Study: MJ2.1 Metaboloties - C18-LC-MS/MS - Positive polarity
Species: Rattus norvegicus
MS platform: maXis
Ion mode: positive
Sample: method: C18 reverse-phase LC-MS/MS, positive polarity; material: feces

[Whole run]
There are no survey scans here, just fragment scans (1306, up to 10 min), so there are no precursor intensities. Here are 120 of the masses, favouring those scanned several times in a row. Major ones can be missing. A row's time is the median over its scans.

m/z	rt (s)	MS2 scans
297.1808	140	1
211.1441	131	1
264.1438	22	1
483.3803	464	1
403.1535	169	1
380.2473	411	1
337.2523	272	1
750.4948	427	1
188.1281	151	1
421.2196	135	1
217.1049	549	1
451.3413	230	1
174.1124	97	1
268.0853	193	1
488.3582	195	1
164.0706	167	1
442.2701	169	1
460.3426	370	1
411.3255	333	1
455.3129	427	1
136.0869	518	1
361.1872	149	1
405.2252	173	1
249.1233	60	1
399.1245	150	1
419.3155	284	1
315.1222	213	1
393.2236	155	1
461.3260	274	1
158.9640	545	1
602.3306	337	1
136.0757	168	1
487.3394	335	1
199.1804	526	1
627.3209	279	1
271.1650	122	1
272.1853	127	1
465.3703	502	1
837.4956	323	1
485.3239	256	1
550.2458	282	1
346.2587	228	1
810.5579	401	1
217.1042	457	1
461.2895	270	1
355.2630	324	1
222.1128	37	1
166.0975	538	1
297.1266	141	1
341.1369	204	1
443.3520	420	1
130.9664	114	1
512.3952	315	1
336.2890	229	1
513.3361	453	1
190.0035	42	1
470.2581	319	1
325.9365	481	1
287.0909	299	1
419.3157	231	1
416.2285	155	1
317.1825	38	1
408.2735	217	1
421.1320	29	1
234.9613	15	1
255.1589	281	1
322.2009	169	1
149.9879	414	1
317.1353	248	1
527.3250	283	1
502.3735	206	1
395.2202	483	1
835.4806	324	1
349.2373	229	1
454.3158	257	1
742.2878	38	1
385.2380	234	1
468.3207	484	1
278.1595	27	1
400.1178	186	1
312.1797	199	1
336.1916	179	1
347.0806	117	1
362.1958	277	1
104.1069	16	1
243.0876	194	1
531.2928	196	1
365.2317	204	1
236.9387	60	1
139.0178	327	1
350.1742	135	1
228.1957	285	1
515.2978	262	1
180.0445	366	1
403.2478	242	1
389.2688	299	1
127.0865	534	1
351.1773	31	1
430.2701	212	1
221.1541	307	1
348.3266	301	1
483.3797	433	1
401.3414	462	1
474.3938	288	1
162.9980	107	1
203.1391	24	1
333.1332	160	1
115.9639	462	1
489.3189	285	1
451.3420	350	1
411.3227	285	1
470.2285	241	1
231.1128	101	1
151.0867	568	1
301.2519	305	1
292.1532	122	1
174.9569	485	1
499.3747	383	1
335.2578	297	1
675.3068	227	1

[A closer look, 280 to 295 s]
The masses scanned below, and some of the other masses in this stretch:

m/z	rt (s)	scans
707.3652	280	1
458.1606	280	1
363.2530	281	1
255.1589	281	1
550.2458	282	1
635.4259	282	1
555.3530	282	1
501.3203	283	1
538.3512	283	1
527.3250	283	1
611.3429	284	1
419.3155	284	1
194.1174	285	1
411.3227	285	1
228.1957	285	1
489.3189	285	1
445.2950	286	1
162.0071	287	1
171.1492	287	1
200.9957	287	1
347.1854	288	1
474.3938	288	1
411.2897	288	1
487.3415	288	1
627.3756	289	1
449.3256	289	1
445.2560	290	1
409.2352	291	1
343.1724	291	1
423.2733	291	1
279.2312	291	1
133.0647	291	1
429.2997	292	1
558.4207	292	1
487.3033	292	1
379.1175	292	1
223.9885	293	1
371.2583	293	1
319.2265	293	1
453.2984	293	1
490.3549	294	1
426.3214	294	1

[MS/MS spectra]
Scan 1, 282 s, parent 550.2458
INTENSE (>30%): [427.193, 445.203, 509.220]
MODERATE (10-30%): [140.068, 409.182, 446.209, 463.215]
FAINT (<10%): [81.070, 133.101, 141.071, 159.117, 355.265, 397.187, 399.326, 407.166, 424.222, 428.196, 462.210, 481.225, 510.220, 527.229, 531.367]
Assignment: Low-mass fragments fit 159.117 C12H15+, 81.070 C6H9+. No confident formula. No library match.

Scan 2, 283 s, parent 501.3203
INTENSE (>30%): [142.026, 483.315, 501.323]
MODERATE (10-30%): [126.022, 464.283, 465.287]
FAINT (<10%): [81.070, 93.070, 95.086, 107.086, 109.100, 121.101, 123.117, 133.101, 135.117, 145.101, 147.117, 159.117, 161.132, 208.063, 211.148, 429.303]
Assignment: Low-mass fragments fit 161.132 C12H17+, 159.117 C12H15+, 147.117 C11H15+, 145.101 C11H13+, 135.117 C10H15+, 133.101 C10H13+, 123.117 C9H15+, 121.101 C9H13+, 107.086 C8H11+, 95.086 C7H11+, 93.070 C7H9+, 81.070 C6H9+. No confident formula. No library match.

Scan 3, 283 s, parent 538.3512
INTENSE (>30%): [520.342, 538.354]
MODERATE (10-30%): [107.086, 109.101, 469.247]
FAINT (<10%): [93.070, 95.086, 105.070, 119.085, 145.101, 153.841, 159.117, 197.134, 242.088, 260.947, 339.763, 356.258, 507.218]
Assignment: Precursor loses H2O to 520.342. Low-mass fragments fit 159.117 C12H15+, 145.101 C11H13+, 119.085 C9H11+, 109.101 C8H13+, 107.086 C8H11+, 105.070 C8H9+, 95.086 C7H11+, 93.070 C7H9+. No confident formula. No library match.

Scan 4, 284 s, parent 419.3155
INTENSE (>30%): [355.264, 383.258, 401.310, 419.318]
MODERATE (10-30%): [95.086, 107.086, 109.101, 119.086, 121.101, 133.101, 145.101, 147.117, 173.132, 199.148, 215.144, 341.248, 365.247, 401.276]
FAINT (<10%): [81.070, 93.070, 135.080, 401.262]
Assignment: Tentative composition C26H43O4+.
Assigned peaks:
419.318 = C26H43O4+ (precursor)
355.264 = C24H35O2+
341.248 = C23H33O2+
199.148 = C15H19+
173.132 = C13H17+
147.117 = C11H15+
145.101 = C11H13+
135.080 = C9H11O+
133.101 = C10H13+
121.101 = C9H13+
119.086 = C9H11+
109.101 = C8H13+
107.086 = C8H11+
95.086 = C7H11+
93.070 = C7H9+
81.070 = C6H9+
Structure candidates for C26H42O4 [M+H]+, most likely first:
6% CCC1C(=O)C2C3CCC(C(C)CCC(=O)O)C3(C)CCC2C2(C)CCC(O)CC12
5% CCOC(=O)CCC(C)C1CCC2C3CC(=O)C4CC(O)CCC4(C)C3CCC12C (in silico)
3% Maxacalcitol, C=C1C(=CC=C2CCCC3(C)C2CCC3C(C)OCCC(C)(C)O)CC(O)CC1O
86% something else

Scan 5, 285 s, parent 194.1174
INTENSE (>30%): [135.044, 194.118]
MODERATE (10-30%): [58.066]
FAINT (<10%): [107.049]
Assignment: Tentatively (4-carboxyphenyl)methyl-trimethylazanium, C[N+](C)(C)Cc1ccc(C(=O)O)cc1 (C11H16NO2, [M]+).
Assigned peaks:
194.118 = C11H16NO2+ (precursor)
135.044 = C8H7O2+ (C3H9N lost)
107.049 = C7H7O+ (C4H9NO lost)
58.066 = C3H8N+ (C8H8O2 lost)
Structure candidates for C11H16NO2 [M]+, most likely first:
58% (4-carboxyphenyl)methyl-trimethylazanium, C[N+](C)(C)Cc1ccc(C(=O)O)cc1
6% (3-carboxyphenyl)methyl-trimethylazanium, C[N+](C)(C)Cc1cccc(C(=O)O)c1
36% something else

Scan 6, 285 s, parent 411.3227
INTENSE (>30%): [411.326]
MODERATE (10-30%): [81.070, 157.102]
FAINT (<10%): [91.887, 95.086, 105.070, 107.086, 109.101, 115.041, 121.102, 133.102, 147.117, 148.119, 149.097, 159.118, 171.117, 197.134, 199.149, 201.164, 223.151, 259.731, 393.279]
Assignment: Low-mass fragments fit 171.117 C13H15+, 157.102 C12H13+, 147.117 C11H15+, 133.102 C10H13+, 109.101 C8H13+, 107.086 C8H11+, 105.070 C8H9+, 95.086 C7H11+, 81.070 C6H9+. Candidate ion formulas, none certain: C23H43N2O4+, score 0.09. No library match.

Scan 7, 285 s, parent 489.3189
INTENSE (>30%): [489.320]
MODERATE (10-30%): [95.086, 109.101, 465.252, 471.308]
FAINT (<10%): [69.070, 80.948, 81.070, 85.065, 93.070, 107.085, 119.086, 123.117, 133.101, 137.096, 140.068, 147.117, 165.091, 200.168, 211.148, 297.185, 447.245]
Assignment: Ion C27H46NaO6+, likely [M+Na]+ of C27H46O6; structure open. A better scan would help confirm this.
Assigned peaks:
489.320 = C27H46NaO6+ (precursor)
471.308 = C27H44NaO5+ (H2O lost)
211.148 = C16H19+
165.091 = C10H13O2+
147.117 = C11H15+
137.096 = C9H13O+
133.101 = C10H13+
123.117 = C9H15+
119.086 = C9H11+
109.101 = C8H13+
107.085 = C8H11+
95.086 = C7H11+
93.070 = C7H9+
85.065 = C5H9O+
81.070 = C6H9+
69.070 = C5H9+

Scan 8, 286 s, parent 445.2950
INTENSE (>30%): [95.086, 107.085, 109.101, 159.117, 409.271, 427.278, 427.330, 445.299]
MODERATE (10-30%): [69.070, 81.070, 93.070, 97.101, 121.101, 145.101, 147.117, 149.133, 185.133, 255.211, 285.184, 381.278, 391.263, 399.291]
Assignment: Composition C27H41O5+; not identified further.
Assigned peaks:
445.299 = C27H41O5+ (precursor)
399.291 = C26H39O3+ (CH2O2 lost)
391.263 = C27H35O2+ (3 H2O lost)
381.278 = C26H37O2+ (CH2O2 + H2O lost)
285.184 = C19H25O2+ (C8H16O3 lost)
255.211 = C19H27+ (C8H14O5 lost)
185.133 = C14H17+
159.117 = C12H15+
149.133 = C11H17+
147.117 = C11H15+
145.101 = C11H13+
121.101 = C9H13+
109.101 = C8H13+
107.085 = C8H11+
97.101 = C7H13+
95.086 = C7H11+
93.070 = C7H9+
81.070 = C6H9+
69.070 = C5H9+

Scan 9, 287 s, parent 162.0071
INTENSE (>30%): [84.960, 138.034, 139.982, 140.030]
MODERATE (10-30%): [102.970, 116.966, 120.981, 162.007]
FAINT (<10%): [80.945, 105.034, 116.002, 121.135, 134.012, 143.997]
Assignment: Likely inorganic or metal-containing ion.

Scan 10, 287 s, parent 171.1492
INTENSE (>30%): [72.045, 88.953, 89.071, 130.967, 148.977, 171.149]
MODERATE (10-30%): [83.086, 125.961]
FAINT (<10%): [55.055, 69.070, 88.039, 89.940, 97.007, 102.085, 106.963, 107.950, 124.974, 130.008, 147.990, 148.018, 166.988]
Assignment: Ion C9H19N2O+, likely [M+H]+ of C9H18N2O; structure open.

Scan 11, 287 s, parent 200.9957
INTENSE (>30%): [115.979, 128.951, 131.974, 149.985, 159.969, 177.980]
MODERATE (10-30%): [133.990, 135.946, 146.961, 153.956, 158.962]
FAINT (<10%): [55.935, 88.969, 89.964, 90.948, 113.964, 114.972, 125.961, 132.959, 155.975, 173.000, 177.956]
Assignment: Likely inorganic or metal-containing ion.

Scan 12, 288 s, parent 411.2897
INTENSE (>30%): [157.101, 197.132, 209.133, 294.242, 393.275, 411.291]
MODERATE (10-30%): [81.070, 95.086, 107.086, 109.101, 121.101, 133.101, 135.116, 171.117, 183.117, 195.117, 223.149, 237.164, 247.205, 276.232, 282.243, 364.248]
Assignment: Composition C27H39O3+; not identified further. Likely class: Steroids and steroid derivatives.
Assigned peaks:
411.291 = C27H39O3+ (precursor)
237.164 = C18H21+ (C9H18O3 lost)
223.149 = C17H19+ (C10H20O3 lost)
209.133 = C16H17+
197.132 = C15H17+
195.117 = C15H15+
183.117 = C14H15+
171.117 = C13H15+
157.101 = C12H13+
135.116 = C10H15+
133.101 = C10H13+
121.101 = C9H13+
109.101 = C8H13+
107.086 = C8H11+
95.086 = C7H11+
81.070 = C6H9+

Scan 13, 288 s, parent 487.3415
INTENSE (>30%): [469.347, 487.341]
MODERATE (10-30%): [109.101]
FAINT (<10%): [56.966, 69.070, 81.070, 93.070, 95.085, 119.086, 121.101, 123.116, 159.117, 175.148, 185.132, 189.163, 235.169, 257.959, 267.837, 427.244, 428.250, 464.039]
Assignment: Tentative composition C30H47O5+.
Assigned peaks:
487.341 = C30H47O5+ (precursor)
235.169 = C15H23O2+
189.163 = C14H21+
185.132 = C14H17+
175.148 = C13H19+
159.117 = C12H15+
123.116 = C9H15+
121.101 = C9H13+
119.086 = C9H11+
109.101 = C8H13+
95.085 = C7H11+
93.070 = C7H9+
81.070 = C6H9+
69.070 = C5H9+

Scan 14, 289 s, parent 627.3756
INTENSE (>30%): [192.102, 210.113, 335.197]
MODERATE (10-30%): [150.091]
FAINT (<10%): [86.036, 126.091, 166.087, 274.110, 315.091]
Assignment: Candidate ion formulas, none certain: C34H51N4O7+, score 0.09. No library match.

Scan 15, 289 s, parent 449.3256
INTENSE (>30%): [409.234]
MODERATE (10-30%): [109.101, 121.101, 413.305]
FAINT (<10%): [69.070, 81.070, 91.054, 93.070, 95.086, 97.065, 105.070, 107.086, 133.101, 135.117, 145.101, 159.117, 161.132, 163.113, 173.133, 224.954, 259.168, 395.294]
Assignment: Composition C27H45O5+; not identified further. A better scan would help confirm this. Some main peaks are unassigned, so the spectrum may be mixed.

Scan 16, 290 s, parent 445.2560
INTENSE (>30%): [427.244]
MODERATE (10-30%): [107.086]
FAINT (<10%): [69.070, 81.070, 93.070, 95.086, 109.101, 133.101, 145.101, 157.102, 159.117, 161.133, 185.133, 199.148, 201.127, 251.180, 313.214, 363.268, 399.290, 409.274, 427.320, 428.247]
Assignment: Ion C24H38NaO6+, likely [M+Na]+ of C24H38O6; structure open.

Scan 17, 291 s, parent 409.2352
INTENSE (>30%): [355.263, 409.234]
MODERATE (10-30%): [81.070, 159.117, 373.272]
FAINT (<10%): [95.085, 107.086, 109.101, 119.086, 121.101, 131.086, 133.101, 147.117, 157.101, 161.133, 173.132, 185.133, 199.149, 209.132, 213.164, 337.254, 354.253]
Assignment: Tentative composition C24H34NaO4+.

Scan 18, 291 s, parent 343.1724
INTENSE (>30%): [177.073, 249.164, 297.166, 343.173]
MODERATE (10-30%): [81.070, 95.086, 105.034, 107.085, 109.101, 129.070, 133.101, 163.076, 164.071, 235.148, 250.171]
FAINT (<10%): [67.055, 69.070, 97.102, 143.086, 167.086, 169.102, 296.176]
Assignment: Tentative composition C21H27O2S+.
Assigned peaks:
343.173 = C21H27O2S+ (precursor)
297.166 = C20H25S+ (CH2O2 lost)
296.176 = C20H24O2+•
250.171 = C19H22+•
249.164 = C19H21+ (C2H6O2S lost)
235.148 = C18H19+ (C3H8O2S lost)
177.073 = C11H13S+ (C10H14O2 lost)
169.102 = C13H13+ (C8H14O2S lost)
167.086 = C13H11+ (C8H16O2S lost)
163.076 = C10H11O2+ (C11H16S lost)
143.086 = C11H11+
133.101 = C10H13+
129.070 = C10H9+
109.101 = C8H13+
107.085 = C8H11+
105.034 = C7H5O+
97.102 = C7H13+
95.086 = C7H11+
81.070 = C6H9+
69.070 = C5H9+
67.055 = C5H7+

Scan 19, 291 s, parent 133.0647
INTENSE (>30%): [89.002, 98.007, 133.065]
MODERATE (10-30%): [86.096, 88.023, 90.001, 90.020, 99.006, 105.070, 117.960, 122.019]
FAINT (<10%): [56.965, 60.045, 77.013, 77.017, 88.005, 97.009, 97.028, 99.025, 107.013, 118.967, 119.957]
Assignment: Precursor loses CO to 105.070. Low-mass fragments fit 105.070 C8H9+, 86.096 C5H12N+. No confident formula. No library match.

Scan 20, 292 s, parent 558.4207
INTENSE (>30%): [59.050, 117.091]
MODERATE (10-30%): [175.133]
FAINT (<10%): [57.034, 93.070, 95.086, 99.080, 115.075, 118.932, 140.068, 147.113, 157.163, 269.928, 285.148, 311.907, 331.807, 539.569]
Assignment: Likely PPG (9), CC(O)COC(C)COC(C)COC(C)COC(C)COC(C)COC(C)COC(C)COC(C)CO (C27H56O10, [M+NH4]+). Likely class: Organooxygen compounds.
Assigned peaks:
175.133 = C9H19O3+
117.091 = C6H13O2+
59.050 = C3H7O+
57.034 = C3H5O+
Structure candidates for C27H56O10 [M+NH4]+, most likely first:
73% PPG (9), CC(O)COC(C)COC(C)COC(C)COC(C)COC(C)COC(C)COC(C)COC(C)CO
27% something else

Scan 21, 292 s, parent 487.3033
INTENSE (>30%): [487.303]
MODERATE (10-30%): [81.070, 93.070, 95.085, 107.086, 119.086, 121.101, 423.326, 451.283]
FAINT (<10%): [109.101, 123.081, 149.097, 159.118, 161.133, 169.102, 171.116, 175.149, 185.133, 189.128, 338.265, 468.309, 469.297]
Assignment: Tentative composition C27H44NaO6+.
Assigned peaks:
487.303 = C27H44NaO6+ (precursor)
189.128 = C13H17O+
185.133 = C14H17+
175.149 = C13H19+
171.116 = C13H15+
169.102 = C13H13+
161.133 = C12H17+
159.118 = C12H15+
149.097 = C10H13O+
123.081 = C8H11O+
121.101 = C9H13+
119.086 = C9H11+
109.101 = C8H13+
107.086 = C8H11+
95.085 = C7H11+
93.070 = C7H9+
81.070 = C6H9+
Structure candidates for C27H44O6 [M+Na]+, most likely first:
25% Ecdysone, CC(C(O)CCC(C)(C)O)C1CCC2(O)C3=CC(=O)C4CC(O)C(O)CC4(C)C3CCC12C
5% Ponasterone A, CC(C)CCC(O)C(C)(O)C1CCC2(O)C3=CC(=O)C4CC(O)C(O)CC4(C)C3CCC12C
70% something else

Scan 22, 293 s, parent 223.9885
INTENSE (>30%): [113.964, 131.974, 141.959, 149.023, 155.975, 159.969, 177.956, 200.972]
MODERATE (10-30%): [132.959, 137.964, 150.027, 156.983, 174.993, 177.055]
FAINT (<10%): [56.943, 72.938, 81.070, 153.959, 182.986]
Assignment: Likely inorganic or metal-containing ion.

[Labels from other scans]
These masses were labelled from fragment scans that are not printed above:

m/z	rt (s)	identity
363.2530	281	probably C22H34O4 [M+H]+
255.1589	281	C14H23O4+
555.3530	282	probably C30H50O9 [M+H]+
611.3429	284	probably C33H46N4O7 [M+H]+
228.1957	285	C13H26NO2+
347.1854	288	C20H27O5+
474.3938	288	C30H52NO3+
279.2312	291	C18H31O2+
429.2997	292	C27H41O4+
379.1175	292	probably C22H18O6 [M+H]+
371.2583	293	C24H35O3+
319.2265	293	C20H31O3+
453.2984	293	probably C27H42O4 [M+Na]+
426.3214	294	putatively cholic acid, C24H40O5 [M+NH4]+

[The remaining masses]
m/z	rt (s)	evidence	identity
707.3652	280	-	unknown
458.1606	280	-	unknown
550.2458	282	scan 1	unknown
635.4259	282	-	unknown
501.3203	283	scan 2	unknown
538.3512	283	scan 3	unknown
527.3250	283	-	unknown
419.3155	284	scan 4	tentatively C26H43O4+
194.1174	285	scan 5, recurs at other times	tentatively (4-carboxyphenyl)methyl-trimethylazanium, C11H16NO2 [M]+, usually a lab contaminant (perhaps background, or a peak's tail)
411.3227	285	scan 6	unknown
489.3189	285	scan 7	probably C27H46O6 [M+Na]+
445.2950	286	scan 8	C27H41O5+
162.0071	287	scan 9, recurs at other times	probably an inorganic or metal-containing ion (perhaps background, or a peak's tail)
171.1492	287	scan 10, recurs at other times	probably C9H18N2O [M+H]+ (perhaps background, or a peak's tail)
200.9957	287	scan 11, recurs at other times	probably an inorganic or metal-containing ion (perhaps background, or a peak's tail)
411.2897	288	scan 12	C27H39O3+
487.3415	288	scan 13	tentatively C30H47O5+
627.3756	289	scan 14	unknown
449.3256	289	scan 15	probably C27H45O5+ (the spectrum may be mixed)
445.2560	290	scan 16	probably C24H38O6 [M+Na]+
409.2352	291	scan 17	tentatively C24H34NaO4+
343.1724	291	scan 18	tentatively C21H27O2S+
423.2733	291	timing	probably [M+H]+ of the molecule that gives 445.2560 (C24H38O6)
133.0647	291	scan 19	unknown
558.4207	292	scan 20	likely PPG (9), C27H56O10 [M+NH4]+, usually a lab contaminant
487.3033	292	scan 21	tentatively C27H44NaO6+
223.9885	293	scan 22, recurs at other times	probably an inorganic or metal-containing ion (perhaps background, or a peak's tail)
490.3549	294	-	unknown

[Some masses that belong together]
- At 290 s, 2 masses probably come from one molecule, C24H38O6: 445.2560 [M+Na]+ and 423.2733 [M+H]+.